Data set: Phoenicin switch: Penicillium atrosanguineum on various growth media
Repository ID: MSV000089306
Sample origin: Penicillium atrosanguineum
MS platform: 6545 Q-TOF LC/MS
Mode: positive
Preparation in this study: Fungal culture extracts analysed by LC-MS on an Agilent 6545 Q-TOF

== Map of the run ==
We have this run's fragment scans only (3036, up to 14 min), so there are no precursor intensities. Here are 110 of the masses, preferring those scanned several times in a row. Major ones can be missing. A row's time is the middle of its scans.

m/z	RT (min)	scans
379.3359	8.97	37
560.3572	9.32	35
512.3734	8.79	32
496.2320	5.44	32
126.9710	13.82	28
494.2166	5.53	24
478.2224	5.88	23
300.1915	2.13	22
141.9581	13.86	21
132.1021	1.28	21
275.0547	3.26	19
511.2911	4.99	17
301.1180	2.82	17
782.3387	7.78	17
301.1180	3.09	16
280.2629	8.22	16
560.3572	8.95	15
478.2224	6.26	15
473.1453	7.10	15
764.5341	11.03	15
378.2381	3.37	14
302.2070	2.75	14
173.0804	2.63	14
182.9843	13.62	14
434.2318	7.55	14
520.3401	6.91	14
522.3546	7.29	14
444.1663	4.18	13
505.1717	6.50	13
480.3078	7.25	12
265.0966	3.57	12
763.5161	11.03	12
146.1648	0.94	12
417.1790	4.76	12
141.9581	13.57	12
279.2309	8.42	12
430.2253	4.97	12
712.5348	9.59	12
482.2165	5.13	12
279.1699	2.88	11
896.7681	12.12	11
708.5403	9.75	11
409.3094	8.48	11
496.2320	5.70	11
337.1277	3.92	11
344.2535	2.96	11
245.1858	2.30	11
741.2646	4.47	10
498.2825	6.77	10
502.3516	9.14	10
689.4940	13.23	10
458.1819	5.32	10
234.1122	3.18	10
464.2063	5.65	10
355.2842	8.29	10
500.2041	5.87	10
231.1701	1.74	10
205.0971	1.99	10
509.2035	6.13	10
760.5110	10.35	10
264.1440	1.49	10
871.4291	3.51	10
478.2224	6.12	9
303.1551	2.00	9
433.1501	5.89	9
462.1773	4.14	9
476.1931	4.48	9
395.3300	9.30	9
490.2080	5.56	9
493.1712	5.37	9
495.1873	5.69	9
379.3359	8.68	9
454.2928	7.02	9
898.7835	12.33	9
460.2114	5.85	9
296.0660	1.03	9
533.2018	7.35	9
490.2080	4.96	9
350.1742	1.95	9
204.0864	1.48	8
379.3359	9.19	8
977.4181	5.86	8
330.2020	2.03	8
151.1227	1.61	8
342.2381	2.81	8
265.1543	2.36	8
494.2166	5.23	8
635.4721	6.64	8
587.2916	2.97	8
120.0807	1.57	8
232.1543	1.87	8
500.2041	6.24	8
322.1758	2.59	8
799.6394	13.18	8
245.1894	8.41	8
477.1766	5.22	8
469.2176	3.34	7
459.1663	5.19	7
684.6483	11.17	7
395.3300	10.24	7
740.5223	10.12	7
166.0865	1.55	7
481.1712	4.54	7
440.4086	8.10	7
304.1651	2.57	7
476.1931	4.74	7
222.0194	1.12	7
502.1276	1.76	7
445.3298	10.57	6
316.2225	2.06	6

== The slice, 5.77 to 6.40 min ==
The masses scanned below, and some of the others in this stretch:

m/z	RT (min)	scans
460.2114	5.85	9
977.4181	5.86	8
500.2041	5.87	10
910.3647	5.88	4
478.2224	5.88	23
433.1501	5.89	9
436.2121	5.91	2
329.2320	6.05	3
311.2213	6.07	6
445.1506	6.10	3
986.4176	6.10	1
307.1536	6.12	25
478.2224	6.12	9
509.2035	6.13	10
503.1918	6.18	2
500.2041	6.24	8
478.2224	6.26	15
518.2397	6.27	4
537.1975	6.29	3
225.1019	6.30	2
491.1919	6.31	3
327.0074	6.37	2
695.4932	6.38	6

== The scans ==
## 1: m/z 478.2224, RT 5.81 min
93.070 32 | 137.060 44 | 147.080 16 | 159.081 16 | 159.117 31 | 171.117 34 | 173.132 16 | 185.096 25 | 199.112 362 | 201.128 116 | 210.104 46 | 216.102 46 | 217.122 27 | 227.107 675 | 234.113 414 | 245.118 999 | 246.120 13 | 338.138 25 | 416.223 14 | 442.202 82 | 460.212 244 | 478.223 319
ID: Ion C28H32NO6+, likely [M+H]+ of C28H31NO6; structure open. Estimated probability 0.80.
Peak formulas, by exact mass: m/z 137.060 C8H9O2+; m/z 199.112 C14H15O+; m/z 201.128 C14H17O+; m/z 216.102 C13H14NO2+; m/z 227.107 C15H15O2+; m/z 234.113 C13H16NO3+; m/z 245.118 C15H17O3+; m/z 442.202 C28H28NO4+ (loss of 2 H2O); m/z 460.212 C28H30NO5+ (loss of H2O); m/z 478.223 precursor

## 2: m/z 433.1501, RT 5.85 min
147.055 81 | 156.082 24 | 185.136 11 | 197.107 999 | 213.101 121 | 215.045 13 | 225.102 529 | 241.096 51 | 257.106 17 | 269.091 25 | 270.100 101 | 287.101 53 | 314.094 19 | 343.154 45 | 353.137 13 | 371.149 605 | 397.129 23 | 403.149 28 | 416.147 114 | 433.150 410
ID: [M+H]+ of C23H20N4O5; best candidate, uncertain: Tryptoquivaline G, CC1(C)C(=O)N2c3ccccc3C3(CC(n4cnc5ccccc5c4=O)C(=O)O3)C2N1O. Estimated probability 0.67.
Candidates, with the chance of each: Tryptoquivaline G, CC1(C)C(=O)N2c3ccccc3C3(CC(n4cnc5ccccc5c4=O)C(=O)O3)C2N1O as [M+H]+ (0.67); CC1(C)C(=O)N2c3ccccc3C(O)(CC(C(=O)O)n3cnc4ccccc4c3=O)C2N1O as [M+H-H2O]+ (0.04); other (0.29)
Peak formulas, by exact mass: m/z 147.055 C8H7N2O+; m/z 197.107 C13H13N2+; m/z 225.102 C14H13N2O+; m/z 270.100 C15H14N2O3+•; m/z 287.101 C15H15N2O4+; m/z 343.154 C21H19N4O+ (loss of C2H2O4); m/z 371.149 C22H19N4O2+ (loss of CH2O3); m/z 416.147 C23H20N4O4+•; m/z 433.150 precursor

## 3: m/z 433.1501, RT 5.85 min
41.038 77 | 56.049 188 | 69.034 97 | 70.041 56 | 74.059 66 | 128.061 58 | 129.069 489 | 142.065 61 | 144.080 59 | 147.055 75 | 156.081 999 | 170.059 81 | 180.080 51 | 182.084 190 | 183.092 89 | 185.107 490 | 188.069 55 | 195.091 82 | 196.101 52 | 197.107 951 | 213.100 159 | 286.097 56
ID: Composition C23H21N4O5+; not identified further. Estimated probability 1.00. Class: Carboxylic acids and derivatives.
Peak formulas, by exact mass: m/z 41.038 C3H5+; m/z 56.049 C3H6N+; m/z 69.034 C4H5O+; m/z 74.059 C3H8NO+; m/z 129.069 C10H9+; m/z 142.065 C10H8N+; m/z 144.080 C10H10N+; m/z 147.055 C8H7N2O+; m/z 156.081 C11H10N+; m/z 180.080 C13H10N+; m/z 182.084 C12H10N2+•; m/z 183.092 C12H11N2+; m/z 185.107 C12H13N2+; m/z 195.091 C13H11N2+; m/z 197.107 C13H13N2+; m/z 286.097 C18H12N3O+

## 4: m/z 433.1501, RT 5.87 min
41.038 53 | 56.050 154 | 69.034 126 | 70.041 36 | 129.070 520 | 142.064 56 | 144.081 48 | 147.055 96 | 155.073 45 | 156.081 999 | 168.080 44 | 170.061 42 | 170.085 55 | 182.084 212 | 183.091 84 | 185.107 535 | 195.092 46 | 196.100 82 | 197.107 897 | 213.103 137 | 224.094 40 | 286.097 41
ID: Composition C23H21N4O5+; not identified further. Estimated probability 1.00.
Peak formulas, by exact mass: m/z 41.038 C3H5+; m/z 56.050 C3H6N+; m/z 69.034 C4H5O+; m/z 129.070 C10H9+; m/z 142.064 C10H8N+; m/z 144.081 C10H10N+; m/z 147.055 C8H7N2O+; m/z 156.081 C11H10N+; m/z 168.080 C12H10N+; m/z 170.061 C11H8NO+; m/z 182.084 C12H10N2+•; m/z 183.091 C12H11N2+; m/z 185.107 C12H13N2+; m/z 195.092 C13H11N2+; m/z 197.107 C13H13N2+; m/z 213.103 C13H13N2O+; m/z 286.097 C18H12N3O+

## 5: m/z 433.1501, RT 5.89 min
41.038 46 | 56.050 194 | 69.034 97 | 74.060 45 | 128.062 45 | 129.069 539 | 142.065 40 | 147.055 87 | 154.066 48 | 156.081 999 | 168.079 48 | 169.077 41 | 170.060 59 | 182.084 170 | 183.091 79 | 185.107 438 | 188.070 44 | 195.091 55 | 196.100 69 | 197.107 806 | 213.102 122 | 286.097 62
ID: Composition C23H21N4O5+; not identified further. Estimated probability 1.00.
Peak formulas, by exact mass: m/z 41.038 C3H5+; m/z 56.050 C3H6N+; m/z 69.034 C4H5O+; m/z 74.060 C3H8NO+; m/z 129.069 C10H9+; m/z 142.065 C10H8N+; m/z 147.055 C8H7N2O+; m/z 154.066 C11H8N+; m/z 156.081 C11H10N+; m/z 170.060 C11H8NO+; m/z 182.084 C12H10N2+•; m/z 183.091 C12H11N2+; m/z 185.107 C12H13N2+; m/z 188.070 C11H10NO2+; m/z 195.091 C13H11N2+; m/z 197.107 C13H13N2+; m/z 213.102 C13H13N2O+; m/z 286.097 C18H12N3O+

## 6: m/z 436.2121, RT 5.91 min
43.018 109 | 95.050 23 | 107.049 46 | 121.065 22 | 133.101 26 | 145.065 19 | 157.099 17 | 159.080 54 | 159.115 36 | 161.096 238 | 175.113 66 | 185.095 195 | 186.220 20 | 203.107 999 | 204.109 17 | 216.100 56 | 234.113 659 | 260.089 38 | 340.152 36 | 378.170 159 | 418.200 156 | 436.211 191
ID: Composition C26H30NO5+; not identified further. Estimated probability 0.99.
Peak formulas, by exact mass: m/z 43.018 C2H3O+; m/z 107.049 C7H7O+; m/z 159.080 C11H11O+; m/z 161.096 C11H13O+; m/z 175.113 C12H15O+; m/z 185.095 C13H13O+; m/z 203.107 C13H15O2+; m/z 234.113 C13H16NO3+; m/z 378.170 C23H24NO4+ (loss of C3H6O); m/z 418.200 C26H28NO4+ (loss of H2O); m/z 436.211 precursor

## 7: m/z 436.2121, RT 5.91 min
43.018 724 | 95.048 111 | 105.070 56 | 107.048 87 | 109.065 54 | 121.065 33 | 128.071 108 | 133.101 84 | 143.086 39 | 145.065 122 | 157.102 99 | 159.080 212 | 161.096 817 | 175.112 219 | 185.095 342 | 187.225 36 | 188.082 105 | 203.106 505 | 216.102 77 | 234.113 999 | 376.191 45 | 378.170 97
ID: Composition C26H30NO5+; not identified further. This scan alone may not settle the call. Estimated probability 0.97.
Peak formulas, by exact mass: m/z 43.018 C2H3O+; m/z 95.048 C6H7O+; m/z 105.070 C8H9+; m/z 107.048 C7H7O+; m/z 109.065 C7H9O+; m/z 128.071 C6H10NO2+; m/z 133.101 C10H13+; m/z 145.065 C10H9O+; m/z 159.080 C11H11O+; m/z 161.096 C11H13O+; m/z 175.112 C12H15O+; m/z 185.095 C13H13O+; m/z 188.082 C12H12O2+•; m/z 203.106 C13H15O2+; m/z 216.102 C13H14NO2+; m/z 234.113 C13H16NO3+; m/z 376.191 C24H26NO3+ (loss of C2H4O2); m/z 378.170 C23H24NO4+ (loss of C3H6O)

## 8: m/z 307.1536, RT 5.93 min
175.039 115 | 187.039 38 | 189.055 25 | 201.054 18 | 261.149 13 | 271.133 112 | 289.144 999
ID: Ion C17H23O5+, likely [M+H]+ of C17H22O5; structure open. Estimated probability 0.96.
Peak formulas, by exact mass: m/z 175.039 C10H7O3+; m/z 271.133 C17H19O3+ (loss of 2 H2O); m/z 289.144 C17H21O4+ (loss of H2O)

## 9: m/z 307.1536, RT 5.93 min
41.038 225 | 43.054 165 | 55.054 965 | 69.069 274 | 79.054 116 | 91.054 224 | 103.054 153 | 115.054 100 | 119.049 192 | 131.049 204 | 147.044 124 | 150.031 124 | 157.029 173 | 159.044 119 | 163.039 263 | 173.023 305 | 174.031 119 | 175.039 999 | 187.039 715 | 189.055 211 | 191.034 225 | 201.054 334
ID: Ion C17H23O5+, likely [M+H]+ of C17H22O5; structure open. Estimated probability 0.93.
Candidates for C17H22O5 [M+H]+, with the chance of each: CCCCCCCC1CC2=CC(=O)C(C(=O)O)=C(O)C2=CO1 (0.15); other (0.85)
Peak formulas, by exact mass: m/z 41.038 C3H5+; m/z 43.054 C3H7+; m/z 55.054 C4H7+; m/z 69.069 C5H9+; m/z 79.054 C6H7+; m/z 91.054 C7H7+; m/z 103.054 C8H7+; m/z 115.054 C9H7+; m/z 119.049 C8H7O+; m/z 131.049 C9H7O+; m/z 147.044 C9H7O2+; m/z 150.031 C8H6O3+•; m/z 159.044 C10H7O2+; m/z 163.039 C9H7O3+; m/z 174.031 C10H6O3+•; m/z 175.039 C10H7O3+; m/z 189.055 C11H9O3+; m/z 191.034 C10H7O4+

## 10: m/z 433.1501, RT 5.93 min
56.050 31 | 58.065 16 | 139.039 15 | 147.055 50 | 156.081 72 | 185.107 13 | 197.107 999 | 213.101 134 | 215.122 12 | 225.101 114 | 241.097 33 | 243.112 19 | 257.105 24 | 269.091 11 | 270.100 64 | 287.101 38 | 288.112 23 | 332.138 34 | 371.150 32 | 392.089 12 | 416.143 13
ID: Composition C23H21N4O5+; not identified further. Estimated probability 1.00. Class: Carboxylic acids and derivatives.
Peak formulas, by exact mass: m/z 147.055 C8H7N2O+; m/z 156.081 C11H10N+; m/z 197.107 C13H13N2+

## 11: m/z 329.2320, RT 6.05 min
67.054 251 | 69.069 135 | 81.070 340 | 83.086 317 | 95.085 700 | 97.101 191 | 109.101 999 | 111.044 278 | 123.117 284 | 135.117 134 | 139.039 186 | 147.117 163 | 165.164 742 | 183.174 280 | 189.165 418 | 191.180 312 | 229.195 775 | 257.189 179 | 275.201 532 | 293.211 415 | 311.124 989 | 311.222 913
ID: [M+H]+ of C18H32O5; best candidate, uncertain: CCCCCC1CCCCCC(O)CC(O)C(O)C=CC(=O)O1. Estimated probability 0.67.
Candidates for C18H32O5 [M+H]+, with the chance of each: CCCCCC1CCCCCC(O)CC(O)C(O)C=CC(=O)O1 (0.67); other (0.33)
Peak formulas, by exact mass: m/z 67.054 C5H7+; m/z 69.069 C5H9+; m/z 81.070 C6H9+; m/z 83.086 C6H11+; m/z 95.085 C7H11+; m/z 97.101 C7H13+; m/z 109.101 C8H13+; m/z 111.044 C6H7O2+; m/z 123.117 C9H15+; m/z 135.117 C10H15+; m/z 139.039 C7H7O3+; m/z 147.117 C11H15+; m/z 165.164 C12H21+; m/z 183.174 C12H23O+; m/z 191.180 C14H23+; m/z 229.195 C17H25+; m/z 257.189 C18H25O+; m/z 275.201 C18H27O2+ (loss of 3 H2O); m/z 293.211 C18H29O3+ (loss of 2 H2O); m/z 311.222 C18H31O4+ (loss of H2O)

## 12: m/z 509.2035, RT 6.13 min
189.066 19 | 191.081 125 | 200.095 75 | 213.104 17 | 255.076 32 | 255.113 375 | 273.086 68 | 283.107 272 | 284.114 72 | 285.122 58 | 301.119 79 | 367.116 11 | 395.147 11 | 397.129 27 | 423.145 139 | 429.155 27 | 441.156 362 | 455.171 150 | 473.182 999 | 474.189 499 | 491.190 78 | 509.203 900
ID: Ion C26H29N4O7+, likely [M+H]+ of C26H28N4O7; structure open. Estimated probability 0.85.
Candidates for C26H28N4O7 [M+H]+, with the chance of each: COC(=O)C(CC1(O)c2ccccc2N2C(=O)C(C)(C)N(O)C21)n1c(C(C)O)nc2ccccc2c1=O (in silico) (0.16); other (0.84)
Peak formulas, by exact mass: m/z 191.081 C10H11N2O2+; m/z 255.113 C15H15N2O2+; m/z 273.086 C14H13N2O4+; m/z 283.107 C16H15N2O3+; m/z 285.122 C16H17N2O3+; m/z 301.119 C16H17N2O4+; m/z 441.156 C25H21N4O4+; m/z 455.171 C26H23N4O4+ (loss of 3 H2O); m/z 473.182 C26H25N4O5+ (loss of 2 H2O); m/z 474.189 C26H26N4O5+•; m/z 509.203 precursor

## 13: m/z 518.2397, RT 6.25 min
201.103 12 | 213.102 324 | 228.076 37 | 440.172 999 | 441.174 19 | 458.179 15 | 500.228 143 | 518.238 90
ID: Ion C28H32N5O5+, likely [M+H]+ of C28H31N5O5; structure open. Estimated probability 0.97. Class: Diazanaphthalenes.
Peak formulas, by exact mass: m/z 213.102 C13H13N2O+; m/z 440.172 C25H22N5O3+; m/z 500.228 C28H30N5O4+ (loss of H2O); m/z 518.238 precursor

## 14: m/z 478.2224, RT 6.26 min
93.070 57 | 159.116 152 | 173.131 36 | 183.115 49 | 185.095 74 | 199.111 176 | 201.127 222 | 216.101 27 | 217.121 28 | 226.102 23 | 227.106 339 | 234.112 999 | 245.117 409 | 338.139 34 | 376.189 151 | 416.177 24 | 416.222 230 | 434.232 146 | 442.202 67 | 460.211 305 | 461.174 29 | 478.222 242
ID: Composition C28H32NO6+; not identified further. Estimated probability 0.91.
Peak formulas, by exact mass: m/z 93.070 C7H9+; m/z 159.116 C12H15+; m/z 185.095 C13H13O+; m/z 199.111 C14H15O+; m/z 201.127 C14H17O+; m/z 227.106 C15H15O2+; m/z 234.112 C13H16NO3+; m/z 245.117 C15H17O3+; m/z 376.189 C24H26NO3+; m/z 416.222 C27H30NO3+ (loss of CH2O3); m/z 434.232 C27H32NO4+ (loss of CO2); m/z 442.202 C28H28NO4+ (loss of 2 H2O); m/z 460.211 C28H30NO5+ (loss of H2O); m/z 478.222 precursor

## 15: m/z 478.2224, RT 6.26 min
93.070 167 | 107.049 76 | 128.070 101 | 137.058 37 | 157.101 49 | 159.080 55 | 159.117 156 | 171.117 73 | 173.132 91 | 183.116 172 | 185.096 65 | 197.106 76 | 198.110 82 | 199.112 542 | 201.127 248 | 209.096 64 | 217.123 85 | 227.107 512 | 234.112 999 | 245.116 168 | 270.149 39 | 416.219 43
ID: Best ion formula, uncertain: C28H32NO6+. Estimated probability 0.72.
Peak formulas, by exact mass: m/z 93.070 C7H9+; m/z 107.049 C7H7O+; m/z 128.070 C6H10NO2+; m/z 157.101 C12H13+; m/z 159.080 C11H11O+; m/z 159.117 C12H15+; m/z 171.117 C13H15+; m/z 173.132 C13H17+; m/z 183.116 C14H15+; m/z 185.096 C13H13O+; m/z 199.112 C14H15O+; m/z 201.127 C14H17O+; m/z 209.096 C15H13O+; m/z 217.123 C14H17O2+; m/z 227.107 C15H15O2+; m/z 234.112 C13H16NO3+; m/z 245.116 C15H17O3+

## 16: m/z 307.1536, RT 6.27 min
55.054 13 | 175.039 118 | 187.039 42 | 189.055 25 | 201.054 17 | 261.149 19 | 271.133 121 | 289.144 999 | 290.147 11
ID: Ion C17H23O5+, likely [M+H]+ of C17H22O5; structure open. Estimated probability 0.96.
Peak formulas, by exact mass: m/z 175.039 C10H7O3+; m/z 271.133 C17H19O3+ (loss of 2 H2O); m/z 289.144 C17H21O4+ (loss of H2O)

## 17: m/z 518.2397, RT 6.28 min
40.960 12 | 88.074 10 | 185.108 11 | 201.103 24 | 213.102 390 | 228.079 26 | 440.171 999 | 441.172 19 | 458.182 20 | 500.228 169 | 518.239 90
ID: Ion C28H32N5O5+, likely [M+H]+ of C28H31N5O5; structure open. Estimated probability 0.97.
Peak formulas, by exact mass: m/z 213.102 C13H13N2O+; m/z 440.171 C25H22N5O3+; m/z 500.228 C28H30N5O4+ (loss of H2O); m/z 518.239 precursor

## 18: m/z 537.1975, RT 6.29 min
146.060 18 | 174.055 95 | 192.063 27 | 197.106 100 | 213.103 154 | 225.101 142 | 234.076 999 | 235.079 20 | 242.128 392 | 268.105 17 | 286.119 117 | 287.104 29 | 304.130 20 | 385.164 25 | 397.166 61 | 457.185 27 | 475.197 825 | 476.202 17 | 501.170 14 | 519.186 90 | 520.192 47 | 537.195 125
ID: Ion C27H29N4O8+, likely [M+H]+ of C27H28N4O8; structure open. Estimated probability 0.96.
Peak formulas, by exact mass: m/z 174.055 C10H8NO2+; m/z 225.101 C14H13N2O+; m/z 234.076 C12H12NO4+; m/z 242.128 C14H16N3O+; m/z 286.119 C15H16N3O3+; m/z 397.166 C24H21N4O2+; m/z 475.197 C26H27N4O5+ (loss of CH2O3); m/z 519.186 C27H27N4O7+ (loss of H2O); m/z 537.195 precursor

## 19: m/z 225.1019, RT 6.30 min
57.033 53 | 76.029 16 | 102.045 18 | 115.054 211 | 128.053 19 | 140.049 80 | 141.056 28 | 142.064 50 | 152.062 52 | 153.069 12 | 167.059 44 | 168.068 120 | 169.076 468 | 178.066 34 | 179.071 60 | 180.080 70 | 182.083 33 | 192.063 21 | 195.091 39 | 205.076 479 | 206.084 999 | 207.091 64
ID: Composition C14H13N2O+; not identified further. May be an in-source fragment. Estimated probability 1.00.
Peak formulas, by exact mass: m/z 57.033 C3H5O+; m/z 115.054 C9H7+; m/z 140.049 C10H6N+ (loss of C4H7NO); m/z 168.068 C11H8N2+•; m/z 169.076 C11H9N2+ (loss of C3H4O); m/z 180.080 C13H10N+ (loss of CH3NO); m/z 206.084 C14H10N2+•; m/z 207.091 C14H11N2+ (loss of H2O)

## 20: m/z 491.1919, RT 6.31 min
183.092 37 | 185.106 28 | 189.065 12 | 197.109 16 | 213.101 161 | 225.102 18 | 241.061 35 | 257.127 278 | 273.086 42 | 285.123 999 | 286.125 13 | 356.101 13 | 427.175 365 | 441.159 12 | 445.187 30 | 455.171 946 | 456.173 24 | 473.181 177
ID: Ion C26H27N4O6+, likely [M+H]+ of C26H26N4O6; structure open. Estimated probability 0.98. Class: Carboxylic acids and derivatives.
Peak formulas, by exact mass: m/z 213.101 C13H13N2O+; m/z 273.086 C14H13N2O4+; m/z 285.123 C16H17N2O3+; m/z 427.175 C25H23N4O3+ (loss of CH2O2 + H2O); m/z 455.171 C26H23N4O4+ (loss of 2 H2O); m/z 473.181 C26H25N4O5+ (loss of H2O)

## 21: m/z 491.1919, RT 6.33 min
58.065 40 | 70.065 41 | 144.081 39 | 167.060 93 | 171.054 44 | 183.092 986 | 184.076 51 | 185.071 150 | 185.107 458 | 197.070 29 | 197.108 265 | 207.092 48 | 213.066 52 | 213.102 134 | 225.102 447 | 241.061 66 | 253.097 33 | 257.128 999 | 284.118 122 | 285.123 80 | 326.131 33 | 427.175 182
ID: Ion C26H27N4O6+, likely [M+H]+ of C26H26N4O6; structure open. Estimated probability 0.99. Class: Carboxylic acids and derivatives.
Peak formulas, by exact mass: m/z 70.065 C4H8N+; m/z 167.060 C11H7N2+; m/z 183.092 C12H11N2+; m/z 184.076 C12H10NO+; m/z 185.071 C11H9N2O+; m/z 185.107 C12H13N2+; m/z 197.108 C13H13N2+; m/z 207.092 C14H11N2+; m/z 213.066 C12H9N2O2+; m/z 213.102 C13H13N2O+; m/z 225.102 C14H13N2O+; m/z 241.061 C13H9N2O3+; m/z 257.128 C15H17N2O2+; m/z 284.118 C19H14N3+; m/z 285.123 C16H17N2O3+; m/z 427.175 C25H23N4O3+ (loss of CH2O2 + H2O)

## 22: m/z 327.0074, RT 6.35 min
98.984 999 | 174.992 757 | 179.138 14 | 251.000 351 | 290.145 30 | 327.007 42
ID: Best ion formula, uncertain: C9H19Cl3O4P+. Estimated probability 0.80.
Candidates for C9H18Cl3O4P [M+H]+, with the chance of each: Tris(2-chloropropyl) phosphate, CC(Cl)COP(=O)(OCC(C)Cl)OCC(C)Cl (0.39); Tris(1-chloro-2-propyl)phosphate, CC(CCl)OP(=O)(OC(C)CCl)OC(C)CCl (0.17); bis(1-chloropropan-2-yl) 2-chloropropyl phosphate, CC(Cl)COP(=O)(OC(C)CCl)OC(C)CCl (0.06); 1-chloropropan-2-yl bis(2-chloropropyl) phosphate, CC(Cl)COP(=O)(OCC(C)Cl)OC(C)CCl (0.04); Tris(3-chloropropyl) phosphate, O=P(OCCCCl)(OCCCCl)OCCCCl (0.04); other (0.30)

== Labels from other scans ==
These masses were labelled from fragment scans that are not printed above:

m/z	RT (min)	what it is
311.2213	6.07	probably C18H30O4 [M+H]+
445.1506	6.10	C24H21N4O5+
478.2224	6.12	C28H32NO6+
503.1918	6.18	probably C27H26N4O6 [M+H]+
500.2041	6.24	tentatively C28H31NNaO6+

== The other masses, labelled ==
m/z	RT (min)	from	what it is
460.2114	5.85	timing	probably [M+H-H2O]+ of the molecule that gives 478.2224 (C28H31NO6)
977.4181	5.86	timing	probably [2M+Na]+ of the molecule that gives 478.2224 (C28H31NO6)
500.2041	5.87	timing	probably [M+Na]+ of the molecule that gives 478.2224 (C28H31NO6)
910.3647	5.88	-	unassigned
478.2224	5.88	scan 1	probably C28H31NO6 [M+H]+
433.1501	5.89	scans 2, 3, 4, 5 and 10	tentatively Tryptoquivaline G, C23H20N4O5 [M+H]+
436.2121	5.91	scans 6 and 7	C26H30NO5+
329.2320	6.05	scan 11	tentatively CCCCCC1CCCCCC(O)CC(O)C(O)C=CC(=O)O1, C18H32O5 [M+H]+
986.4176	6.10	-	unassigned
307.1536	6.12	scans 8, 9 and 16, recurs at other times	probably C17H22O5 [M+H]+ (perhaps background, or a peak's tail)
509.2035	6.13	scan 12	probably C26H28N4O7 [M+H]+
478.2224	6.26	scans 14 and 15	C28H32NO6+
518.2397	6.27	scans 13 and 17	probably C28H31N5O5 [M+H]+
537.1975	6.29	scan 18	probably C27H28N4O8 [M+H]+
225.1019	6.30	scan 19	C14H13N2O+
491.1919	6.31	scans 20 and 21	probably C26H26N4O6 [M+H]+
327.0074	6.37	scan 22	tentatively C9H19Cl3O4P+
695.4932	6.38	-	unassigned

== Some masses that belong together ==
- At 5.88 min, 4 masses probably come from one molecule, C28H31NO6: 478.2224 [M+H]+, 500.2041 [M+Na]+, 460.2114 [M+H-H2O]+ and 977.4181 [2M+Na]+.